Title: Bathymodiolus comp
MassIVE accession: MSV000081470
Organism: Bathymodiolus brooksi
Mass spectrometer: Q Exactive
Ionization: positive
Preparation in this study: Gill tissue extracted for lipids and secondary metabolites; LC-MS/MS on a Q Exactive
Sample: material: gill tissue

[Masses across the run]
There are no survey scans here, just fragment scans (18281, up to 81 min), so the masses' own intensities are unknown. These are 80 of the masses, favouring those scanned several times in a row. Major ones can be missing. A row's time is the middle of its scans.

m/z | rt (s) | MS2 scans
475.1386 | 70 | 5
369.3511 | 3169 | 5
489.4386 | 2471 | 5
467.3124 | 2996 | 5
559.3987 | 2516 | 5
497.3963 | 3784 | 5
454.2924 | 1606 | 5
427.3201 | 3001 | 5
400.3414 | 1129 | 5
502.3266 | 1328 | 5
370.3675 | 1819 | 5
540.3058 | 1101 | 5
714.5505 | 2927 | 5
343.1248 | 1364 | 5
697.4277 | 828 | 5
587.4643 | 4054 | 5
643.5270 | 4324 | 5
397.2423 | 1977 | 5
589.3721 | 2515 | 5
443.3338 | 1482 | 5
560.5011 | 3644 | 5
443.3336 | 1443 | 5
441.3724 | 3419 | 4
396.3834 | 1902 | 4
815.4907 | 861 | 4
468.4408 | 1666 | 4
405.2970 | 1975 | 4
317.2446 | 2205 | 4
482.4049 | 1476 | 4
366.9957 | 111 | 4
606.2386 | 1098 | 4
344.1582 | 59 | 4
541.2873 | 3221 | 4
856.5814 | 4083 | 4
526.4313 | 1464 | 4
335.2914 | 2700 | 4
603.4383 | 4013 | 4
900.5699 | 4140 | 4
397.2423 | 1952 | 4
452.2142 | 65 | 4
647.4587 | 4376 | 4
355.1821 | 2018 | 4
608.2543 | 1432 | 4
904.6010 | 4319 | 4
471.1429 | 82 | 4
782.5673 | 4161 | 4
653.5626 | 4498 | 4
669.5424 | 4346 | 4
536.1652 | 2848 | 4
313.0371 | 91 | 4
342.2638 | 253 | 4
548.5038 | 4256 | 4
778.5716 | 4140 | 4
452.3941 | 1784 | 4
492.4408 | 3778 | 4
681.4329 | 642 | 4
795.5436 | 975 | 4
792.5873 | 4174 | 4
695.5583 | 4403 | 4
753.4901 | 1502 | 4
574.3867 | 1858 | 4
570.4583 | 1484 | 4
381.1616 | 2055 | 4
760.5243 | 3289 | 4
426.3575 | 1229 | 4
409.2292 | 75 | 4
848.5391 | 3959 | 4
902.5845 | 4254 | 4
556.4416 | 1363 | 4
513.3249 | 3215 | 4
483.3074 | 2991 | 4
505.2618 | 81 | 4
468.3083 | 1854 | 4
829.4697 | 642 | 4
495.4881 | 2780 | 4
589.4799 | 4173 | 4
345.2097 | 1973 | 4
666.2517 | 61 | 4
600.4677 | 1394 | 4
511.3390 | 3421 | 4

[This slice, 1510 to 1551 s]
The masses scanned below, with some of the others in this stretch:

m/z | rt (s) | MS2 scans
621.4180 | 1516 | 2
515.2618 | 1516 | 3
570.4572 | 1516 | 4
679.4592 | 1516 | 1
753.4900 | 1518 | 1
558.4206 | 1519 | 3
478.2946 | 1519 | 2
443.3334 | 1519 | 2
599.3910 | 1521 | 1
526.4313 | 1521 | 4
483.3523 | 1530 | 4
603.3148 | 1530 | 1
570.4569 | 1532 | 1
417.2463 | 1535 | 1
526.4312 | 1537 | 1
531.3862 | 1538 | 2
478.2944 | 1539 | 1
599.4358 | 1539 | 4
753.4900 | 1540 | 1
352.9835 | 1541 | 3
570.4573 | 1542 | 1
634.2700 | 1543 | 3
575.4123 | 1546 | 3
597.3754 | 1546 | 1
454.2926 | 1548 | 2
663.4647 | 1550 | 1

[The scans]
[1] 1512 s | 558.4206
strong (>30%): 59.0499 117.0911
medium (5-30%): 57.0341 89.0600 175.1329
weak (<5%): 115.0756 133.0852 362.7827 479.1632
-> [M+NH4]+ of C27H56O10; best candidate, uncertain: PPG (9), CC(O)COC(C)COC(C)COC(C)COC(C)COC(C)COC(C)COC(C)COC(C)CO. (p = 0.58). Class: Organooxygen compounds.
Candidates for C27H56O10 [M+NH4]+, with the chance of each:
  PPG (9), CC(O)COC(C)COC(C)COC(C)COC(C)COC(C)COC(C)COC(C)COC(C)CO, p=58%
  something else, p=42%
Assigned peaks:
  175.1329 = C9H19O3+
  117.0911 = C6H13O2+
  89.0600 = C4H9O2+
  59.0499 = C3H7O+
  57.0341 = C3H5O+

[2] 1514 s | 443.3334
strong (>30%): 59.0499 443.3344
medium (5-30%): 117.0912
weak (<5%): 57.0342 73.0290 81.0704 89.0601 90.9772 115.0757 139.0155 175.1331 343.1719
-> Tentative composition C23H48NaO6+. (p = 0.52).
Candidates for C23H48O6 [M+Na]+, with the chance of each:
  CCCCCCCCOC(C)COC(C)COC(C)COC(C)COC(C)CO, p=9%
  CCCCCCCCOCC(C)OCC(C)OCC(C)OCC(C)OCC(C)O (in silico), p=7%
  CCCCOCC(C)OCC(C)OCC(C)OCC(C)OCC(C)OCCCC, p=4%
  something else, p=80%
Assigned peaks:
  443.3344 = C23H48NaO6+ (precursor)
  175.1331 = C9H19O3+
  117.0912 = C6H13O2+
  59.0499 = C3H7O+
  57.0342 = C3H5O+

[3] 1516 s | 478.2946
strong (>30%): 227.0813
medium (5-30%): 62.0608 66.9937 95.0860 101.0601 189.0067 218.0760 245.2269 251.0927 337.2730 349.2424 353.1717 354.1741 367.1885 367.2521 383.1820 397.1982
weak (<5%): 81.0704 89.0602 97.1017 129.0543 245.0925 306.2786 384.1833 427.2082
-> Small ions: 101.0601 C5H9O2+, 95.0860 C7H11+.

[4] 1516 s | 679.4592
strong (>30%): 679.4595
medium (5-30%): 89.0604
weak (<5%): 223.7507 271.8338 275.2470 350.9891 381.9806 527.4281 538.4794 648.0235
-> The ion is C33H68NaO12+. Another ion of the same compound would help confirm this.

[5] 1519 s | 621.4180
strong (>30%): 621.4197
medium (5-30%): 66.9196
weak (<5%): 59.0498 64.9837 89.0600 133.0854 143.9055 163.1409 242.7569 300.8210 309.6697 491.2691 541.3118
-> The ion is C30H62NaO11+. Another ion of the same compound would help confirm this.

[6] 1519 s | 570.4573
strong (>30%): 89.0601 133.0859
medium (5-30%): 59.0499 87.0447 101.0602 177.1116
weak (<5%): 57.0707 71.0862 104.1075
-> Tentative composition C29H64NO9+. (p = 0.66).
Candidates for C29H60O9 [M+NH4]+, with the chance of each:
  CCCCCCCCCCCCCOCCOCCOCCOCCOCCOCCOCCOCCO, p=13%
  CCCCCCCCCCCCOCC(C)OCCOCCOCCOCCOCCOCCOCCO, p=4%
  something else, p=83%
Assigned peaks:
  133.0859 = C6H13O3+
  101.0602 = C5H9O2+
  89.0601 = C4H9O2+
  87.0447 = C4H7O2+
  59.0499 = C3H7O+

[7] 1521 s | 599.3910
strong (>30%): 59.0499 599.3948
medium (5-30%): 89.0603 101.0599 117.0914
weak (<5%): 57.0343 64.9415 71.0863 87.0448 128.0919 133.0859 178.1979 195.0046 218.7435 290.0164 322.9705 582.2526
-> Small ions: 133.0859 C6H13O3+, 117.0914 C6H13O2+, 101.0599 C5H9O2+, 89.0603 C4H9O2+, 87.0448 C4H7O2+. Possible markers: 89.0603 (polyethylene glycol unit).

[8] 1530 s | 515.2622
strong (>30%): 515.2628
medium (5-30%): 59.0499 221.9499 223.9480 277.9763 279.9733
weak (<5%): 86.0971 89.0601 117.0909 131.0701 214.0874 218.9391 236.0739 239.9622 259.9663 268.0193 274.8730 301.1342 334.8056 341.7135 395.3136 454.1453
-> Small ions: 117.0909 C6H13O2+, 89.0601 C4H9O2+.

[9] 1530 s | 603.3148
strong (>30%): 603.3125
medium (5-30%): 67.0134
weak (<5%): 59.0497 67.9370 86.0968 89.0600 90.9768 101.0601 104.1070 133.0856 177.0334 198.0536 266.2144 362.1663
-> Small ions: 104.1070 C5H14NO+, 101.0601 C5H9O2+, 89.0600 C4H9O2+, 86.0968 C5H12N+, 59.0497 C3H7O+. Possible markers: 104.1070 (choline).

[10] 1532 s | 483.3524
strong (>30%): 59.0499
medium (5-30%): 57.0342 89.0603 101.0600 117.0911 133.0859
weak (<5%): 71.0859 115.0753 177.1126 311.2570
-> [M+H]+ of C24H50O9; probably PPG (8), CC(O)COC(C)COC(C)COC(C)COC(C)COC(C)COC(C)COC(C)CO or a near isomer. (p = 0.90). Class: Organooxygen compounds.
Candidates for C24H50O9 [M+H]+, with the chance of each:
  PPG (8), CC(O)COC(C)COC(C)COC(C)COC(C)COC(C)COC(C)COC(C)CO, p=25%
  CC(O)COC(C)COC(C)COC(C)COCC(C)OCC(C)OCC(C)OCC(C)O, p=12%
  something else, p=63%
Assigned peaks:
  133.0859 = C6H13O3+
  117.0911 = C6H13O2+
  115.0753 = C6H11O2+
  101.0600 = C5H9O2+
  89.0603 = C4H9O2+
  59.0499 = C3H7O+
  57.0342 = C3H5O+

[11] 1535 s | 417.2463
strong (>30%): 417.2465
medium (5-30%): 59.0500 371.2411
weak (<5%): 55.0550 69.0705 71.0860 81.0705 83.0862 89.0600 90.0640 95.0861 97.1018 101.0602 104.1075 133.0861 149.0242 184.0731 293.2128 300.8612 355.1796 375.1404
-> Losses from the precursor: CH2O2 to 371.2411. Small ions: 133.0861 C6H13O3+, 104.1075 C5H14NO+, 101.0602 C5H9O2+, 97.1018 C7H13+, 95.0861 C7H11+, 89.0600 C4H9O2+, 83.0862 C6H11+, 81.0705 C6H9+, 71.0860 C5H11+, 69.0705 C5H9+. Possible markers: 104.1075 (choline), 89.0600 (polyethylene glycol unit).

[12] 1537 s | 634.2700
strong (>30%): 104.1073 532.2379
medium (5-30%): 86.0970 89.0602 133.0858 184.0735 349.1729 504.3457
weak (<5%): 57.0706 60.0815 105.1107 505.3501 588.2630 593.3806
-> Small ions: 133.0858 C6H13O3+, 104.1073 C5H14NO+, 89.0602 C4H9O2+, 86.0970 C5H12N+. Possible markers: 104.1073 (choline).

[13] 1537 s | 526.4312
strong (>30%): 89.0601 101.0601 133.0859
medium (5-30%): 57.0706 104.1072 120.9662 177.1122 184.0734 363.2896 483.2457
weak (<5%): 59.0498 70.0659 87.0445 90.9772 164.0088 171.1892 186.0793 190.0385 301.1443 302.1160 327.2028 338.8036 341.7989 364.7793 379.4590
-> Tentative composition C27H60NO8+. (p = 0.58).
Assigned peaks:
  101.0601 = C5H9O2+
  87.0445 = C4H7O2+
  59.0498 = C3H7O+
  57.0706 = C4H9+

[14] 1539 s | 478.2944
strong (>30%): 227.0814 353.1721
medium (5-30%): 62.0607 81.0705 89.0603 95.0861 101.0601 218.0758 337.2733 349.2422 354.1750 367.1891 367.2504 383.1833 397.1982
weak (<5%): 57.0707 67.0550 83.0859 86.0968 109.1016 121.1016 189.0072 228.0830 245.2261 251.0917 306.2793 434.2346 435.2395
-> Small ions: 101.0601 C5H9O2+, 95.0861 C7H11+, 89.0603 C4H9O2+, 81.0705 C6H9+, 62.0607 C2H8NO+.

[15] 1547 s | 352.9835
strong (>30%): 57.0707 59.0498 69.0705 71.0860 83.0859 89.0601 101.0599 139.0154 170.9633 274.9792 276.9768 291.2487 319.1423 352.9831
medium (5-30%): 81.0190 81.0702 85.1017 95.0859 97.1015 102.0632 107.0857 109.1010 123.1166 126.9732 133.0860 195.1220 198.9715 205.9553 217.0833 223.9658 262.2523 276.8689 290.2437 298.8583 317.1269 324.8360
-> Small ions: 133.0860 C6H13O3+, 109.1010 C8H13+, 107.0857 C8H11+, 101.0599 C5H9O2+, 97.1015 C7H13+, 95.0859 C7H11+, 89.0601 C4H9O2+, 85.1017 C6H13+, 83.0859 C6H11+, 81.0702 C6H9+, 71.0860 C5H11+, 69.0705 C5H9+, 59.0498 C3H7O+. Possible markers: 133.0860 (polyethylene glycol unit), 89.0601 (polyethylene glycol unit).

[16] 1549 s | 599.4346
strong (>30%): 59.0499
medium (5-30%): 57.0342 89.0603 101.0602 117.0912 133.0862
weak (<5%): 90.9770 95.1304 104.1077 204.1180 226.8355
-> [M+H]+ of C30H62O11; a weak lead is CC(O)COC(C)COC(C)COC(C)COC(C)COCC(C)OCC(C)OCC(C)OCC(C)OCC(C)O or something close to it. (p = 0.52). Class: Organooxygen compounds.
Assigned peaks:
  133.0862 = C6H13O3+
  117.0912 = C6H13O2+
  101.0602 = C5H9O2+
  89.0603 = C4H9O2+
  59.0499 = C3H7O+
  57.0342 = C3H5O+

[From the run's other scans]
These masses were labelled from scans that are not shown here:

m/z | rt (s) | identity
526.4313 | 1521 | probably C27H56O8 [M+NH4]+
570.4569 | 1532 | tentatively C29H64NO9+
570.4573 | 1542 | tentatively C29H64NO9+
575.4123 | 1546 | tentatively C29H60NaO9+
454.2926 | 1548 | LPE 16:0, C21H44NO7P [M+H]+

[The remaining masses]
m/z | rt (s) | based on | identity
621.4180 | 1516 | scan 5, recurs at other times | probably C30H62NaO11+ (perhaps background, or a peak's tail)
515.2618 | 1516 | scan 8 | not assigned
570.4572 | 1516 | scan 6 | tentatively C29H64NO9+
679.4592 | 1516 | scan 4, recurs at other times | probably C33H68NaO12+ (perhaps background, or a peak's tail)
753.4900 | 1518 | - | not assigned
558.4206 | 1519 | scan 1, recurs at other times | tentatively PPG (9), C27H56O10 [M+NH4]+, usually a lab contaminant (perhaps background, or a peak's tail)
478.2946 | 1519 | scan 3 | not assigned
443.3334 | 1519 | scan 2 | tentatively C23H48NaO6+
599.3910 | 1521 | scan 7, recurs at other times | not assigned (perhaps background, or a peak's tail)
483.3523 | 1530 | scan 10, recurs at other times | likely PPG (8) or an isomer, C24H50O9 [M+H]+, usually a lab contaminant (perhaps background, or a peak's tail)
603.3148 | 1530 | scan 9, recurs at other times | not assigned (perhaps background, or a peak's tail)
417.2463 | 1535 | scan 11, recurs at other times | not assigned (perhaps background, or a peak's tail)
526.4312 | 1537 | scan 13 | tentatively C27H60NO8+
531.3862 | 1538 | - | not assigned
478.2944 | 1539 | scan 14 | not assigned
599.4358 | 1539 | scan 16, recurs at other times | tentatively CC(O)COC(C)COC(C)COC(C)COC(C)COCC(C)OCC(C)OCC(C)OCC(C)OCC(C)O or an isomer, C30H62O11 [M+H]+, usually a lab contaminant (perhaps background, or a peak's tail)
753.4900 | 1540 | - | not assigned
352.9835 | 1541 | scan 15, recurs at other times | not assigned (perhaps background, or a peak's tail)
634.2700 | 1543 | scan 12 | not assigned
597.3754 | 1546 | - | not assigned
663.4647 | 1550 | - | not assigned